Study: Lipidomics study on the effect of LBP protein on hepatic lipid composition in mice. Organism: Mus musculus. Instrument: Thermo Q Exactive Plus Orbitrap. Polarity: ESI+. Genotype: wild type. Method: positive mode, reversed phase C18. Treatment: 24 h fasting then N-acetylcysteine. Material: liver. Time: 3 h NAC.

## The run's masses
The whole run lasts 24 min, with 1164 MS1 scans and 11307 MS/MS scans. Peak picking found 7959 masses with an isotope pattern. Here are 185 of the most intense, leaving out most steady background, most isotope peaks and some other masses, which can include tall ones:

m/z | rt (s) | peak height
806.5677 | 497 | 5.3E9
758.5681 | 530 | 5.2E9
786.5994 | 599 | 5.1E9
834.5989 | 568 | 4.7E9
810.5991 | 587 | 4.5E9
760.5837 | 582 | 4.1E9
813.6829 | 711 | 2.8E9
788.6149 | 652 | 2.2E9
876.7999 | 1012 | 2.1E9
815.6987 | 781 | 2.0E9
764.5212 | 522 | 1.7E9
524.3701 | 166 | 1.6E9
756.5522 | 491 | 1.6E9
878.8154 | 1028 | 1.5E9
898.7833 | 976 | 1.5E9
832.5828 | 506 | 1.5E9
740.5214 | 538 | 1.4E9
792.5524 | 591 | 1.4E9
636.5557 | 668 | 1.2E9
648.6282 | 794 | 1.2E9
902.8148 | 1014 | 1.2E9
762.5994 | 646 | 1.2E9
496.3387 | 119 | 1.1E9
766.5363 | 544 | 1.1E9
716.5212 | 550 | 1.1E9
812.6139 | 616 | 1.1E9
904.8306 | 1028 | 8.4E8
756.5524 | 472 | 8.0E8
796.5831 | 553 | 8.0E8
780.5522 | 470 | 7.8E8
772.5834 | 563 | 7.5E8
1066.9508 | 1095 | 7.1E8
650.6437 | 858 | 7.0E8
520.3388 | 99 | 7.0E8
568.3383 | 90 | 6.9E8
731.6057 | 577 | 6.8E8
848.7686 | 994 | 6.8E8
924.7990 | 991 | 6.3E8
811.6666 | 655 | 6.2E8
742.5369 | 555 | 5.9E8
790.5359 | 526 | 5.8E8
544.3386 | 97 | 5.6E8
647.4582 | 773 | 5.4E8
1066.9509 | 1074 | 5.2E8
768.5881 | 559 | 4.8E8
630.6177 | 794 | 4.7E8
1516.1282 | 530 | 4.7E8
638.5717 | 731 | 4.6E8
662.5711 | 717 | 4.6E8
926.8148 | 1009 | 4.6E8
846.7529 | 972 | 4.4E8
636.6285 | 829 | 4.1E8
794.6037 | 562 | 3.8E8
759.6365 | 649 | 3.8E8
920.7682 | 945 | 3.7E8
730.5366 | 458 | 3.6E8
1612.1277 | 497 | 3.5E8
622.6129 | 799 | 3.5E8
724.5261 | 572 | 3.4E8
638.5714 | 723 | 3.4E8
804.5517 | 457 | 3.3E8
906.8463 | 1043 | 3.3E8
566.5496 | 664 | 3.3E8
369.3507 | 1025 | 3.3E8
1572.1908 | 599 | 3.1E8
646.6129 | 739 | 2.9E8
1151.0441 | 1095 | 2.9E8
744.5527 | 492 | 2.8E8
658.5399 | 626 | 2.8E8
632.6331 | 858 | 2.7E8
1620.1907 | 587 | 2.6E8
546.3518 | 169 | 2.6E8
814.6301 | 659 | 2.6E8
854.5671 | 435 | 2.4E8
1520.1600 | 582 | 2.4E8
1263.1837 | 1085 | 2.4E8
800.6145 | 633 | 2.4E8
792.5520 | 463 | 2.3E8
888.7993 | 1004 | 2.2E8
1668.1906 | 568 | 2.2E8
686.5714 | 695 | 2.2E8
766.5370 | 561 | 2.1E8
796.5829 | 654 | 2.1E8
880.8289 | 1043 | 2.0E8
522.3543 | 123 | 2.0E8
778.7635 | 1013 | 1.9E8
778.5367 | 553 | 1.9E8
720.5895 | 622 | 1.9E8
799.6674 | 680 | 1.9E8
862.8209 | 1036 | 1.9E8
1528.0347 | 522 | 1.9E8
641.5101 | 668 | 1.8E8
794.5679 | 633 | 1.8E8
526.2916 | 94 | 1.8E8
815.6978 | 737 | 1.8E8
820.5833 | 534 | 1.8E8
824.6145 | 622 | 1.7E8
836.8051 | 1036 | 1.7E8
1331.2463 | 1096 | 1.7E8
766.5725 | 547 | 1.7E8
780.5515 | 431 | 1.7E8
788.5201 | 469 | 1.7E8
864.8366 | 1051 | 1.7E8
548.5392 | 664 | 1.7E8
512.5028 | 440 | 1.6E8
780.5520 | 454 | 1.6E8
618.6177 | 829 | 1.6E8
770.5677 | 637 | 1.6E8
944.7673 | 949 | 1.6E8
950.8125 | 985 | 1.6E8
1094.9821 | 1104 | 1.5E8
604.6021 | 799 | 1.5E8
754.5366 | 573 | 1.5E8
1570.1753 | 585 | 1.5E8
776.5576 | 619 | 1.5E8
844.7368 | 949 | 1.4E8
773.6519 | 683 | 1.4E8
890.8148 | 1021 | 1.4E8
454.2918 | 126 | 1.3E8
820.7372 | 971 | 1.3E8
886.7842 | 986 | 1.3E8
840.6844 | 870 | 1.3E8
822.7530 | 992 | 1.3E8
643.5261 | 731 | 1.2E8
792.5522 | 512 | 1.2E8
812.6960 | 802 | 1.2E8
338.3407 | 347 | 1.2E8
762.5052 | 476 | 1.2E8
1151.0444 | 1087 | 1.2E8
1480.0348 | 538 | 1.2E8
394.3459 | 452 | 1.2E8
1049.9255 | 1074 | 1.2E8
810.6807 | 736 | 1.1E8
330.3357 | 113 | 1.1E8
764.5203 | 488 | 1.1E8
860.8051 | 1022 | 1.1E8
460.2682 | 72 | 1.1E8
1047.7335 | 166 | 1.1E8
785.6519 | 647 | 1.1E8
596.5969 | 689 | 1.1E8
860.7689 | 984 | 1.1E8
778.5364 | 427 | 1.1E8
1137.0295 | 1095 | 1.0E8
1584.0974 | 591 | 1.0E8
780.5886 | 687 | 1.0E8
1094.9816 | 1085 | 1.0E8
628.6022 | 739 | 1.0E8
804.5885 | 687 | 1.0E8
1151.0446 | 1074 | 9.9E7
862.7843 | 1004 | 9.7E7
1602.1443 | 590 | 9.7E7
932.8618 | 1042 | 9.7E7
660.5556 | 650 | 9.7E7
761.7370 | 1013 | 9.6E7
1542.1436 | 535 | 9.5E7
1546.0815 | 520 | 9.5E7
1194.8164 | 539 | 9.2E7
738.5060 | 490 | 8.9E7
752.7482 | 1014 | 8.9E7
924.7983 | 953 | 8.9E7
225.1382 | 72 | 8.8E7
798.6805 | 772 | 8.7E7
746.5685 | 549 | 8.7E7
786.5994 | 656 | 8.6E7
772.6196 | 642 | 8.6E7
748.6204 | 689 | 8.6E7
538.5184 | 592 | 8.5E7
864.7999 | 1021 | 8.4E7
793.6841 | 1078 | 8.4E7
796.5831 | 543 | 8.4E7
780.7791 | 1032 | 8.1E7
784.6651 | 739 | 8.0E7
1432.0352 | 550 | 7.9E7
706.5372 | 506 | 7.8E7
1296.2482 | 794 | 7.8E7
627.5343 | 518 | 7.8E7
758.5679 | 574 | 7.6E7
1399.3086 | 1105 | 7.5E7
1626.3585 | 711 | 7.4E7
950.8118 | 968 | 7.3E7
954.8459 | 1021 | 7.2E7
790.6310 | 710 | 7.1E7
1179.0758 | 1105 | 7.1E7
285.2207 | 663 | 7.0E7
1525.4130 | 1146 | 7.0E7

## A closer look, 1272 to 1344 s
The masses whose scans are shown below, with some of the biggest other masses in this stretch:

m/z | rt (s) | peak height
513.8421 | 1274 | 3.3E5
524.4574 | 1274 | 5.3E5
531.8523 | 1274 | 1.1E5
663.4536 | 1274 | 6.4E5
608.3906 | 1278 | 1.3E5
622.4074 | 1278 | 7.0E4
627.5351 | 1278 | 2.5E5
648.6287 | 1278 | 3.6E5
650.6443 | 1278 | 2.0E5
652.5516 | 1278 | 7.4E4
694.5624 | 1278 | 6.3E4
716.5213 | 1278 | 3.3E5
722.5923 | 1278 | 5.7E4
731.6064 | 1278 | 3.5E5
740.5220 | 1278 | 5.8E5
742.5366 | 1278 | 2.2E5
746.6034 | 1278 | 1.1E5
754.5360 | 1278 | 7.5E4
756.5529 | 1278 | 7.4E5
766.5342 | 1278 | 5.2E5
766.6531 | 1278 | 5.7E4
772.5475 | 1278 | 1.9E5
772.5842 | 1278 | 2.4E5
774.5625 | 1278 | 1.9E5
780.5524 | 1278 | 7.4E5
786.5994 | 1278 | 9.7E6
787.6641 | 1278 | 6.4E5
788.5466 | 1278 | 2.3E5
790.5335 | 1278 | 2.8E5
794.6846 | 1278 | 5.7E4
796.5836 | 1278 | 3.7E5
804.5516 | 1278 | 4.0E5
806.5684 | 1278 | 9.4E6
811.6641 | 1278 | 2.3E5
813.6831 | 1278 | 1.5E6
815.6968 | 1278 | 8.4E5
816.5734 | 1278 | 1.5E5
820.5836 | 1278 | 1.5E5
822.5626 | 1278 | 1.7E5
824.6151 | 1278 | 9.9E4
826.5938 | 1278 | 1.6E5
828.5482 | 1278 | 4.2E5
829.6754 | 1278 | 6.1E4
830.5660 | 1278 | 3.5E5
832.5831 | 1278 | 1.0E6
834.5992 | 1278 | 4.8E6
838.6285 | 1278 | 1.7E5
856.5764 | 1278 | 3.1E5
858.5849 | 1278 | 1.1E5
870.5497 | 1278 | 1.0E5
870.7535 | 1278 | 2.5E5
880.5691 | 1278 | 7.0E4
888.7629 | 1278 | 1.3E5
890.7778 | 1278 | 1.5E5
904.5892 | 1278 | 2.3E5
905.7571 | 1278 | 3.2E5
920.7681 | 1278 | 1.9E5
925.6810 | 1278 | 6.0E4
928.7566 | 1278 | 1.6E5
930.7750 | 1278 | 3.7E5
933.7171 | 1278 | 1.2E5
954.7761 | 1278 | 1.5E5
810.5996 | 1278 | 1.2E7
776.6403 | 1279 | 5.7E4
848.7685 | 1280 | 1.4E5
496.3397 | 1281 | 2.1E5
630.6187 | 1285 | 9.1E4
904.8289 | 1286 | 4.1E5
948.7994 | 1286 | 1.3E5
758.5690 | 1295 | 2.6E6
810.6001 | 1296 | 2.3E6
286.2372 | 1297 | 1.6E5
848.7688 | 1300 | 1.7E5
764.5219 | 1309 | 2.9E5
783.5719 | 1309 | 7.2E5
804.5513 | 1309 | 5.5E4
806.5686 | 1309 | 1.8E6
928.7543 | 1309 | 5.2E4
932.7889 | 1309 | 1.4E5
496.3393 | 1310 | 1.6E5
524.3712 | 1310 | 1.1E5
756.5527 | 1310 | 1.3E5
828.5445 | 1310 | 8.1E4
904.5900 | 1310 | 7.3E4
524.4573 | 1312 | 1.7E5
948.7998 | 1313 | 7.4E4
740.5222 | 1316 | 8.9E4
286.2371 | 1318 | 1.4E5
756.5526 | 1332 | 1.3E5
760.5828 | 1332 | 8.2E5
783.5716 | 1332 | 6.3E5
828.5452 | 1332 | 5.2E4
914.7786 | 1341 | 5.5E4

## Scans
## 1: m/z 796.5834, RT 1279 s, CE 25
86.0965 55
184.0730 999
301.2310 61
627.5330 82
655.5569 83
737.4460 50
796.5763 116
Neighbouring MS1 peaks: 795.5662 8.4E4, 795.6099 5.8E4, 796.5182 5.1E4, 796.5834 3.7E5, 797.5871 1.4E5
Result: The ion is C45H83NO8P+. Confidence 1.00. Likely class: Glycerophospholipids.
Assigned peaks: m/z 86.0965 C5H12N+; m/z 184.0730 C5H15NO4P+; m/z 627.5330 C41H71O4+

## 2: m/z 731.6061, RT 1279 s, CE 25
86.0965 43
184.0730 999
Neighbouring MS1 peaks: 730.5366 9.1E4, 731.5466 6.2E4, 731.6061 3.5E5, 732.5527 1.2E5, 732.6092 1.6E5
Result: sphingomyelin; SM 36:1;O2; C41H83N2O6P; [M+H]+. Only the total of carbons and double bonds is known.
Assigned peaks: m/z 86.0965 C5H12N+; m/z 184.0730 C5H15NO4P+

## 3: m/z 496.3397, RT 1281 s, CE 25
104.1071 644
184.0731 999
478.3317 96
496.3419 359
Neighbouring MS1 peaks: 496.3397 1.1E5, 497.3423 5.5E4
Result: The ion is C24H51NO7P+. Confidence 0.99. Likely class: Glycerophospholipids.
Assigned peaks: m/z 104.1071 C5H14NO+; m/z 184.0731 C5H15NO4P+; m/z 478.3317 C24H49NO6P+ (H2O lost); m/z 496.3419 precursor

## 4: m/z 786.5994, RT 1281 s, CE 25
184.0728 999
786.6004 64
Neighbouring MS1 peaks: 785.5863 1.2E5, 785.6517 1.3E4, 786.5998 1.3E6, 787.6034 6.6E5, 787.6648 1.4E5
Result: The ion is C44H85NO8P+. Confidence 1.00. Likely class: Glycerophospholipids.
Assigned peaks: m/z 184.0728 C5H15NO4P+; m/z 786.6004 precursor

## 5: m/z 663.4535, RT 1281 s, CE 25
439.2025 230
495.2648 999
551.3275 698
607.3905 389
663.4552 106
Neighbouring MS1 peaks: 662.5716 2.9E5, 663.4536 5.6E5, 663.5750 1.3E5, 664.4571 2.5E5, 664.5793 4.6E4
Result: [M+H]+, C42H63O4P, CC(C)(C)c1ccc(OP(=O)(Oc2ccc(C(C)(C)C)cc2C(C)(C)C)Oc2ccc(C(C)(C)C)cc2C(C)(C)C)c(C(C)(C)C)c1, Tris(2,4-di-tert-butylphenyl)phosphate [level 2].
Assigned peaks: m/z 439.2025 C26H32O4P+; m/z 495.2648 C30H40O4P+; m/z 551.3275 C34H48O4P+; m/z 607.3905 C38H56O4P+ (C4H8 lost); m/z 663.4552 precursor

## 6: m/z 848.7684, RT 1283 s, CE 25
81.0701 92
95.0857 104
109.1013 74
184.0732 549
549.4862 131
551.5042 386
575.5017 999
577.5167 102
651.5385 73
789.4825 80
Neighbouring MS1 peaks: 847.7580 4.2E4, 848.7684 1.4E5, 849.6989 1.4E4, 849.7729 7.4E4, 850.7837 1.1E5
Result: Lipid: TG 50:2 (C53H98O6, [M+NH4]+). Sum composition; the individual chains are not resolved.
Assigned peaks: m/z 81.0701 C6H9+; m/z 95.0857 C7H11+; m/z 109.1013 C8H13+; m/z 549.4862 C35H65O4+; m/z 551.5042 C35H67O4+

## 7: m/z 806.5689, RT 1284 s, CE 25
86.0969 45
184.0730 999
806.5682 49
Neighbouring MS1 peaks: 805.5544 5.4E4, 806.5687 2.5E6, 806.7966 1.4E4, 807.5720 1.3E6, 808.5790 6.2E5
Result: [M+H]+ of PC 38:6, C46H80NO8P. Confidence 0.97.
Assigned peaks: m/z 86.0969 C5H12N+; m/z 184.0730 C5H15NO4P+; m/z 806.5682 precursor

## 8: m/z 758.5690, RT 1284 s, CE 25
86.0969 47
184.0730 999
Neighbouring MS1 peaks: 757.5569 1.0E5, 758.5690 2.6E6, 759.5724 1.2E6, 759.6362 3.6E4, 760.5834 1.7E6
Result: [M+H]+ of PC 34:2, C42H80NO8P. Confidence 0.99.
Assigned peaks: m/z 86.0969 C5H12N+; m/z 184.0730 C5H15NO4P+

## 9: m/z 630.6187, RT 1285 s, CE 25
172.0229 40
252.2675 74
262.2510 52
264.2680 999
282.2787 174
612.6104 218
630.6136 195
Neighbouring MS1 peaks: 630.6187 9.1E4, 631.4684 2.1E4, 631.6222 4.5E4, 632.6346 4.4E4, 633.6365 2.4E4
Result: The ion is C42H80NO2+. Confidence 1.00.
Assigned peaks: m/z 264.2680 C18H34N+; m/z 282.2787 C18H36NO+; m/z 612.6104 C42H78NO+ (H2O lost); m/z 630.6136 precursor

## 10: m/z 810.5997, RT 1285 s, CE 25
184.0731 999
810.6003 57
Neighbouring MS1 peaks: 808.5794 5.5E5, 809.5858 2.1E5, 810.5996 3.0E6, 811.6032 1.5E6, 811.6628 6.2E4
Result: Ion C46H85NO8P+, likely [M+H]+ of C46H84NO8P; structure open. Confidence 1.00. Likely class: Glycerophospholipids.
Assigned peaks: m/z 184.0731 C5H15NO4P+; m/z 810.6003 precursor

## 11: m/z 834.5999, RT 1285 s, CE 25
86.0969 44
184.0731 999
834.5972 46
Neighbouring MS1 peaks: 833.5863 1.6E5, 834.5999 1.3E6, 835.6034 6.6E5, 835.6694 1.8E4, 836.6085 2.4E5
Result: Ion C48H85NO8P+, likely [M+H]+ of C48H84NO8P; structure open. Confidence 1.00. Likely class: Glycerophospholipids.
Assigned peaks: m/z 86.0969 C5H12N+; m/z 184.0731 C5H15NO4P+; m/z 834.5972 precursor

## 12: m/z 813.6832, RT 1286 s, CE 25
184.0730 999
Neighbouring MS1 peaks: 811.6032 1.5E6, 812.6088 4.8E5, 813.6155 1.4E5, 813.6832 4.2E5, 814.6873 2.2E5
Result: Fragments are those of a sphingomyelin. Mass fits SM 42:2;O2, C47H93N2O6P, as [M+H]+.
Assigned peaks: m/z 184.0730 C5H15NO4P+

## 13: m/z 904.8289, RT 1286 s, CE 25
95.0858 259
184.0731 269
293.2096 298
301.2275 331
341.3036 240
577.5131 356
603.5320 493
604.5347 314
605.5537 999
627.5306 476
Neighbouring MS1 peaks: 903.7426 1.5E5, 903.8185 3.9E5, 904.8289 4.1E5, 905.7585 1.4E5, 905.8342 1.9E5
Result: [M+NH4]+ of TG 54:2, C57H106O6 (rule-based lipid annotation). Only the total of carbons and double bonds is known.
Assigned peaks: m/z 95.0858 C7H11+; m/z 605.5537 C39H73O4+

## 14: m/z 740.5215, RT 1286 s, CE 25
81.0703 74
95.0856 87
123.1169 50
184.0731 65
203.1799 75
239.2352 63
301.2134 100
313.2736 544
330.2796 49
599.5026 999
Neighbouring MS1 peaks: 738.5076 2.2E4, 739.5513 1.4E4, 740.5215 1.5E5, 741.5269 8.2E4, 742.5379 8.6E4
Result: The ion is C41H75NO8P+. Confidence 1.00. Likely class: Glycerophospholipids.
Assigned peaks: m/z 81.0703 C6H9+; m/z 95.0856 C7H11+; m/z 123.1169 C9H15+; m/z 184.0731 C5H15NO4P+; m/z 203.1799 C15H23+; m/z 313.2736 C19H37O3+; m/z 330.2796 C22H36NO+; m/z 599.5026 C39H67O4+

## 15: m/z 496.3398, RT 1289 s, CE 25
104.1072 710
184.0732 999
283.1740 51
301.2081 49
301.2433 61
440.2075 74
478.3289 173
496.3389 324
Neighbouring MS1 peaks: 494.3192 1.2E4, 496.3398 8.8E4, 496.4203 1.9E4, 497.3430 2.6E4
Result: lysophosphatidylcholine; LPC 16:0; C24H50NO7P; [M+H]+.
Assigned peaks: m/z 104.1072 C5H14NO+; m/z 184.0732 C5H15NO4P+; m/z 478.3289 C24H49NO6P+ (H2O lost); m/z 496.3389 precursor

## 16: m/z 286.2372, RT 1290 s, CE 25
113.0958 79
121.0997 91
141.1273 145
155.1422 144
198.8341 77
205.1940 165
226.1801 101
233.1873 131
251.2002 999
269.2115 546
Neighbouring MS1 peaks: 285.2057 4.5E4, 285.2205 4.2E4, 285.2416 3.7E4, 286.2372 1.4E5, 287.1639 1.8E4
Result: Ion C16H32NO3+, likely [M+NH4]+ of C16H28O3; structure open. Confidence 0.84.
Assigned peaks: m/z 113.0958 C7H13O+; m/z 141.1273 C9H17O+; m/z 226.1801 C13H24NO2+ (C3H8O lost); m/z 251.2002 C16H27O2+ (H2O + NH3 lost); m/z 269.2115 C16H29O3+ (NH3 lost)

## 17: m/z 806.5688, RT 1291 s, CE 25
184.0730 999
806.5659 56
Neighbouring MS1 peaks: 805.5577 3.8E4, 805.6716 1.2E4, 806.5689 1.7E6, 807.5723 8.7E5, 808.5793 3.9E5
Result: [M+H]+ of PC 38:6, C46H80NO8P. Confidence 0.96.
Assigned peaks: m/z 184.0730 C5H15NO4P+; m/z 806.5659 precursor

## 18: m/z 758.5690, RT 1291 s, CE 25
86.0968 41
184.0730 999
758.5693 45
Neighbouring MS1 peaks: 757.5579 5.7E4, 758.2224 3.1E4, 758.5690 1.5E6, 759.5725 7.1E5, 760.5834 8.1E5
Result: [M+H]+ of PC 34:2, C42H80NO8P. Confidence 0.99.
Assigned peaks: m/z 86.0968 C5H12N+; m/z 184.0730 C5H15NO4P+; m/z 758.5693 precursor

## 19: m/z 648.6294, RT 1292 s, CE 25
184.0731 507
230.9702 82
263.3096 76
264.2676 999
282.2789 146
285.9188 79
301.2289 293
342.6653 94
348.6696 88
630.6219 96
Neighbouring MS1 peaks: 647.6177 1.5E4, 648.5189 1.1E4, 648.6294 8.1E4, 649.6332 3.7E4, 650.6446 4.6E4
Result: Lipid: Cer 18:1;O2/24:1 (C42H81NO3, [M+H]+).
Assigned peaks: m/z 282.2789 C18H36NO+; m/z 630.6219 C42H80NO2+ (H2O lost)

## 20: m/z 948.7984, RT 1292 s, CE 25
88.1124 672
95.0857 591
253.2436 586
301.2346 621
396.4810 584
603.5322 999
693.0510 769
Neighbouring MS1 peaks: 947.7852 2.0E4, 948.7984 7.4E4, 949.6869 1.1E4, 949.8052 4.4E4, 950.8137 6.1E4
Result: Best ion formula, uncertain: C59H107NNaO6+. This ion alone may not settle the call.

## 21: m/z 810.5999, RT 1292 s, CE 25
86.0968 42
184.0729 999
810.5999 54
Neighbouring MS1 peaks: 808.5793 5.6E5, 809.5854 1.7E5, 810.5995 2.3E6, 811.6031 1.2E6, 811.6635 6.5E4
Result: Ion C46H85NO8P+, likely [M+H]+ of C46H84NO8P; structure open. Confidence 1.00.
Assigned peaks: m/z 86.0968 C5H12N+; m/z 184.0729 C5H15NO4P+; m/z 810.5999 precursor

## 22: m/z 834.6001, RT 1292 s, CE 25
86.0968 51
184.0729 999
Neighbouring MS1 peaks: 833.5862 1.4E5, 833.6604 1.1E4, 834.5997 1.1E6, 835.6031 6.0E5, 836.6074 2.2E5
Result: Ion C48H85NO8P+, likely [M+H]+ of C48H84NO8P; structure open. Confidence 1.00. Likely class: Glycerophospholipids.
Assigned peaks: m/z 86.0968 C5H12N+; m/z 184.0729 C5H15NO4P+

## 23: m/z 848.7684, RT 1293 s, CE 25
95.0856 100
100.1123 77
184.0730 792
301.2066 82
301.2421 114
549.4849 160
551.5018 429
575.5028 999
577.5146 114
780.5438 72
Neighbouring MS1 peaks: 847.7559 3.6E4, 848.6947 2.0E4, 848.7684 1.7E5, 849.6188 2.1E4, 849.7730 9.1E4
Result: Level 3: TG 50:2 | C53H98O6 | [M+NH4]+.
Assigned peaks: m/z 95.0856 C7H11+; m/z 100.1123 C6H14N+; m/z 301.2421 C20H31NO+•; m/z 575.5028 C37H67O4+

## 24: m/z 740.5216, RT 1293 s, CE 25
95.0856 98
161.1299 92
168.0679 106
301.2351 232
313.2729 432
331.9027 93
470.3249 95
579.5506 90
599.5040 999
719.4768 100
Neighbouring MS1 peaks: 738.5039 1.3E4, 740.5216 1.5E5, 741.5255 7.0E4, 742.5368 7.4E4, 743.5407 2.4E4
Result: phosphatidylethanolamine; PE 36:4; C41H74NO8P; [M+H]+.
Assigned peaks: m/z 95.0856 C7H11+; m/z 313.2729 C19H37O3+; m/z 470.3249 C22H49NO7P+; m/z 599.5040 C39H67O4+

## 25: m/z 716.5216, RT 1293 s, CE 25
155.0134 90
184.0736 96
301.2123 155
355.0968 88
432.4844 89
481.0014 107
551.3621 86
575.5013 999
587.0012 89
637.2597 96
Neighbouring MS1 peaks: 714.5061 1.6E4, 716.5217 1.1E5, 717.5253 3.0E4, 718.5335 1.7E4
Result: The ion is C39H75NO8P+.

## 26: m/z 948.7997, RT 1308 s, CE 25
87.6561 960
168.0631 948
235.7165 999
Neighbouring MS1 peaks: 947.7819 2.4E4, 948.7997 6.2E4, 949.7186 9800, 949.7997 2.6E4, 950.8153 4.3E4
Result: Best ion formula, uncertain: C59H107NNaO6+. This ion alone may not settle the call.

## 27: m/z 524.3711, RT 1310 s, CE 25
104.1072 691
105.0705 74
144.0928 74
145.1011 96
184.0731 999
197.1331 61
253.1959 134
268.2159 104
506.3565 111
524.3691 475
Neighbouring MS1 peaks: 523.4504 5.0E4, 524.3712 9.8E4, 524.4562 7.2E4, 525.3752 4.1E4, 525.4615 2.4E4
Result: Lipid: LPC 18:0 (C26H54NO7P, [M+H]+). The spectrum gives chain length, not branching or attachment site.
Assigned peaks: m/z 104.1072 C5H14NO+; m/z 105.0705 C8H9+; m/z 145.1011 C11H13+; m/z 184.0731 C5H15NO4P+; m/z 197.1331 C15H17+; m/z 253.1959 C19H25+; m/z 524.3691 precursor

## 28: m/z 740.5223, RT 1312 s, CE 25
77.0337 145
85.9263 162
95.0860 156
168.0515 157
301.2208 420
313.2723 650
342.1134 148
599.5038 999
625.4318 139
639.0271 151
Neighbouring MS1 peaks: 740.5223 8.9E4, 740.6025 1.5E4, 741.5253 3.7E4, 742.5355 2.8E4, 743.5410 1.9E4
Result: phosphatidylethanolamine; PE 36:4; C41H74NO8P; [M+H]+.
Assigned peaks: m/z 95.0860 C7H11+; m/z 599.5038 C39H67O4+

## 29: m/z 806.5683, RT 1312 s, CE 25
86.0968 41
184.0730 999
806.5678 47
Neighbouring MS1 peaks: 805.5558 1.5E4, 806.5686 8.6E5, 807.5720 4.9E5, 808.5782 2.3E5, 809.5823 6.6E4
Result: [M+H]+ of PC 38:6, C46H80NO8P. Confidence 0.96.
Assigned peaks: m/z 86.0968 C5H12N+; m/z 184.0730 C5H15NO4P+; m/z 806.5678 precursor

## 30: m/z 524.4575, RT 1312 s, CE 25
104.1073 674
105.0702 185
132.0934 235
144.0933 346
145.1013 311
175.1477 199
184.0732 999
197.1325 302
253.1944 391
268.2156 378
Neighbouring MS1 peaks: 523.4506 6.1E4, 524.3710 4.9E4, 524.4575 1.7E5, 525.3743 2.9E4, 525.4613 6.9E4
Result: Fragments with one fitting formula: 145.1013 C11H13+, 105.0702 C8H9+, 104.1073 C5H14NO+. Possible markers: 104.1073 (choline).

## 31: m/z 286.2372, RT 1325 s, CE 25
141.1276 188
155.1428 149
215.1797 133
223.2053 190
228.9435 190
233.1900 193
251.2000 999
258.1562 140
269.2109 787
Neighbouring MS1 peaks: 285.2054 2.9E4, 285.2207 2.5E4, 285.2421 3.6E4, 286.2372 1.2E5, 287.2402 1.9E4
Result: Ion C16H32NO3+, likely [M+NH4]+ of C16H28O3; structure open. Confidence 0.84.
Assigned peaks: m/z 141.1276 C9H17O+; m/z 155.1428 C10H19O+; m/z 215.1797 C16H23+; m/z 223.2053 C15H27O+ (CH5NO2 lost); m/z 233.1900 C16H25O+ (2 H2O + NH3 lost); m/z 251.2000 C16H27O2+ (H2O + NH3 lost); m/z 269.2109 C16H29O3+ (NH3 lost)

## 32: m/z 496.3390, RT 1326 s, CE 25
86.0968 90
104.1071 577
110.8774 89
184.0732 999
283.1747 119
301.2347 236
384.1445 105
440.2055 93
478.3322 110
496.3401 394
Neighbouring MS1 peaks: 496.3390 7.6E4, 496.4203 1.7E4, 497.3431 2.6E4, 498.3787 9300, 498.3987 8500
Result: [M+H]+ of LPC 16:0, C24H50NO7P (rule-based lipid annotation).
Assigned peaks: m/z 86.0968 C5H12N+; m/z 104.1071 C5H14NO+; m/z 184.0732 C5H15NO4P+; m/z 478.3322 C24H49NO6P+ (H2O lost); m/z 496.3401 precursor

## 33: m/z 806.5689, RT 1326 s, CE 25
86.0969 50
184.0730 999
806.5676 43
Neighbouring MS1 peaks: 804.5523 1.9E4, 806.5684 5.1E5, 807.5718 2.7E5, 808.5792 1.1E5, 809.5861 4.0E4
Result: [M+H]+ of PC 38:6, C46H80NO8P. Confidence 0.97.
Assigned peaks: m/z 86.0969 C5H12N+; m/z 184.0730 C5H15NO4P+; m/z 806.5676 precursor

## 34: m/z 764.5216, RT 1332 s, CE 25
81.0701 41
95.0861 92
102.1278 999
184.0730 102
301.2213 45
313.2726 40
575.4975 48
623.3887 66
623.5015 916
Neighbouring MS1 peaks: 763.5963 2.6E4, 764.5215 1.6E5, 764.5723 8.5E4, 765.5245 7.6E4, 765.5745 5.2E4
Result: The ion is C43H75NO8P+. Confidence 0.99.
Assigned peaks: m/z 81.0701 C6H9+; m/z 95.0861 C7H11+; m/z 102.1278 C6H16N+; m/z 184.0730 C5H15NO4P+

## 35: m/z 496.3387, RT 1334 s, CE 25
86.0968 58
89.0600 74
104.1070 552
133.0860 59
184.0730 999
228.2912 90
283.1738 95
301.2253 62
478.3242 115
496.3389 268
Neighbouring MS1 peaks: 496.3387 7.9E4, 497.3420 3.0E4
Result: Lipid: LPC 16:0 (C24H50NO7P, [M+H]+).
Assigned peaks: m/z 86.0968 C5H12N+; m/z 104.1070 C5H14NO+; m/z 184.0730 C5H15NO4P+; m/z 496.3389 precursor

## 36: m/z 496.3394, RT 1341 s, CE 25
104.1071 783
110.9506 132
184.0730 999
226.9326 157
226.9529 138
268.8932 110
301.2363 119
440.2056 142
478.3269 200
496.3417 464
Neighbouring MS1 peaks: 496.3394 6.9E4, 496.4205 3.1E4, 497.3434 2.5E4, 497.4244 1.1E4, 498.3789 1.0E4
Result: Level 3: LPC 16:0 | C24H50NO7P | [M+H]+.
Assigned peaks: m/z 104.1071 C5H14NO+; m/z 184.0730 C5H15NO4P+; m/z 496.3417 precursor

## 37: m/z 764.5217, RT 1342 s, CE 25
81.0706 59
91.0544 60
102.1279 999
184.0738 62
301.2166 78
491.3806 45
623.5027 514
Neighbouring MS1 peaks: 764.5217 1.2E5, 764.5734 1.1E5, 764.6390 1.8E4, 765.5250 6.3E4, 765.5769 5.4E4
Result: The ion is C43H75NO8P+. Confidence 0.99. Likely class: Glycerophospholipids.
Assigned peaks: m/z 81.0706 C6H9+; m/z 91.0544 C7H7+; m/z 102.1279 C6H16N+; m/z 184.0738 C5H15NO4P+; m/z 301.2166 C20H29O2+

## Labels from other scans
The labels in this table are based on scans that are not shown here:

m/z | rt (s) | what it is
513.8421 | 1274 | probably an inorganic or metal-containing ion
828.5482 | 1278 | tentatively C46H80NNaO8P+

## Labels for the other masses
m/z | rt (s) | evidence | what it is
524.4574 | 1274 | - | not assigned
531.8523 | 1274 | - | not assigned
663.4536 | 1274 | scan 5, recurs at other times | putatively Tris(2,4-di-tert-butylphenyl)phosphate, C42H63O4P [M+H]+, usually a lab contaminant (perhaps background, or a peak's tail)
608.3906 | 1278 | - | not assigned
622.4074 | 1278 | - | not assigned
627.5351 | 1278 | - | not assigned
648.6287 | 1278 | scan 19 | Cer 18:1;O2/24:1, C42H81NO3 [M+H]+
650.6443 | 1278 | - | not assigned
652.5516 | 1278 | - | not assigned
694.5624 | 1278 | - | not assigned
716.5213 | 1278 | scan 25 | probably C39H75NO8P+
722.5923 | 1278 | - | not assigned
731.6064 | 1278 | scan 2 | SM 36:1;O2, C41H83N2O6P [M+H]+
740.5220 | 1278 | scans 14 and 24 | PE 36:4, C41H74NO8P [M+H]+
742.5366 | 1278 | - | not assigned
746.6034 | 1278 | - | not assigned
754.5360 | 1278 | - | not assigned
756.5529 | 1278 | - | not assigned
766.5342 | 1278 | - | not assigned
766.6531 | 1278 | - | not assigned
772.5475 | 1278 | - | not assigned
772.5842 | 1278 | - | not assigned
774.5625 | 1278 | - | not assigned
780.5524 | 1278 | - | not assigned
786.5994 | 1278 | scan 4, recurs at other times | C44H85NO8P+ (perhaps background, or a peak's tail)
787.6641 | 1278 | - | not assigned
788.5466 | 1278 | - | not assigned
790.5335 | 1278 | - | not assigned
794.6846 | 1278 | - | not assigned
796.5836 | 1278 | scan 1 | C45H83NO8P+
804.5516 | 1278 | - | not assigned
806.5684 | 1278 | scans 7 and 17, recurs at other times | PC 38:6, C46H80NO8P [M+H]+ (perhaps background, or a peak's tail)
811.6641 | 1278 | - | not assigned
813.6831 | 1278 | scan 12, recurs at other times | SM 42:2;O2, C47H93N2O6P [M+H]+ (perhaps background, or a peak's tail)
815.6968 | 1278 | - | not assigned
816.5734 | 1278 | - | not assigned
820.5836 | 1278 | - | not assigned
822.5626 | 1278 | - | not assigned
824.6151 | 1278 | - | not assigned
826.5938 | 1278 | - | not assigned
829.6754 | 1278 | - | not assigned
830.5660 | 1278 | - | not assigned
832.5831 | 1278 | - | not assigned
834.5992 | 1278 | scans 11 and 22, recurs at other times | probably C48H84NO8P [M+H]+ (perhaps background, or a peak's tail)
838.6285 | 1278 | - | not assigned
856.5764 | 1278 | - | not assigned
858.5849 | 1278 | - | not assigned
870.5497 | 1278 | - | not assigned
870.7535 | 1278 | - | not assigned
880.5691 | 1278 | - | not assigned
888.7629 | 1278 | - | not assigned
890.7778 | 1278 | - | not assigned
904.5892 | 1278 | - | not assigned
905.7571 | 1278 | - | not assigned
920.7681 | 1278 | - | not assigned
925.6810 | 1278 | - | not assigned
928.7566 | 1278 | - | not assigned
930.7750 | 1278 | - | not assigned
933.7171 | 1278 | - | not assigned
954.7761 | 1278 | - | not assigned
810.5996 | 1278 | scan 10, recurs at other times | probably C46H84NO8P [M+H]+ (perhaps background, or a peak's tail)
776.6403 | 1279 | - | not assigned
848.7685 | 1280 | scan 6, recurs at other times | TG 50:2, C53H98O6 [M+NH4]+ (perhaps background, or a peak's tail)
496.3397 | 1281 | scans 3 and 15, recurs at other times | LPC 16:0, C24H50NO7P [M+H]+ (perhaps background, or a peak's tail)
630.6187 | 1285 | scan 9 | C42H80NO2+
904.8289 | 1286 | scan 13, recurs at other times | TG 54:2, C57H106O6 [M+NH4]+ (perhaps background, or a peak's tail)
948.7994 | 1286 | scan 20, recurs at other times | tentatively C59H107NNaO6+ (perhaps background, or a peak's tail)
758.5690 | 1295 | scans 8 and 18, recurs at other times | PC 34:2, C42H80NO8P [M+H]+ (perhaps background, or a peak's tail)
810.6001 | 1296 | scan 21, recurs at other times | probably C46H84NO8P [M+H]+ (perhaps background, or a peak's tail)
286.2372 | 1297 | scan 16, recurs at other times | probably C16H28O3 [M+NH4]+ (perhaps background, or a peak's tail)
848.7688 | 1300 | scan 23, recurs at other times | TG 50:2, C53H98O6 [M+NH4]+ (perhaps background, or a peak's tail)
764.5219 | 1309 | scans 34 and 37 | C43H75NO8P+
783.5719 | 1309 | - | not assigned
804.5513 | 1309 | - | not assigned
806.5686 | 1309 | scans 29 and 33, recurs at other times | PC 38:6, C46H80NO8P [M+H]+ (perhaps background, or a peak's tail)
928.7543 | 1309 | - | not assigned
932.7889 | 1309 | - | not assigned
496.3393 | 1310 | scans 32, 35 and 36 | LPC 16:0, C24H50NO7P [M+H]+
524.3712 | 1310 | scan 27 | LPC 18:0, C26H54NO7P [M+H]+
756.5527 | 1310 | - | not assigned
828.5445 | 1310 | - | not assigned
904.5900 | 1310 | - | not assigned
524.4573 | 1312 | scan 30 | not assigned
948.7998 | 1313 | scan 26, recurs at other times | tentatively C59H107NNaO6+ (perhaps background, or a peak's tail)
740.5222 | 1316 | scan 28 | PE 36:4, C41H74NO8P [M+H]+
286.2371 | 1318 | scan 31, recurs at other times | probably C16H28O3 [M+NH4]+ (perhaps background, or a peak's tail)
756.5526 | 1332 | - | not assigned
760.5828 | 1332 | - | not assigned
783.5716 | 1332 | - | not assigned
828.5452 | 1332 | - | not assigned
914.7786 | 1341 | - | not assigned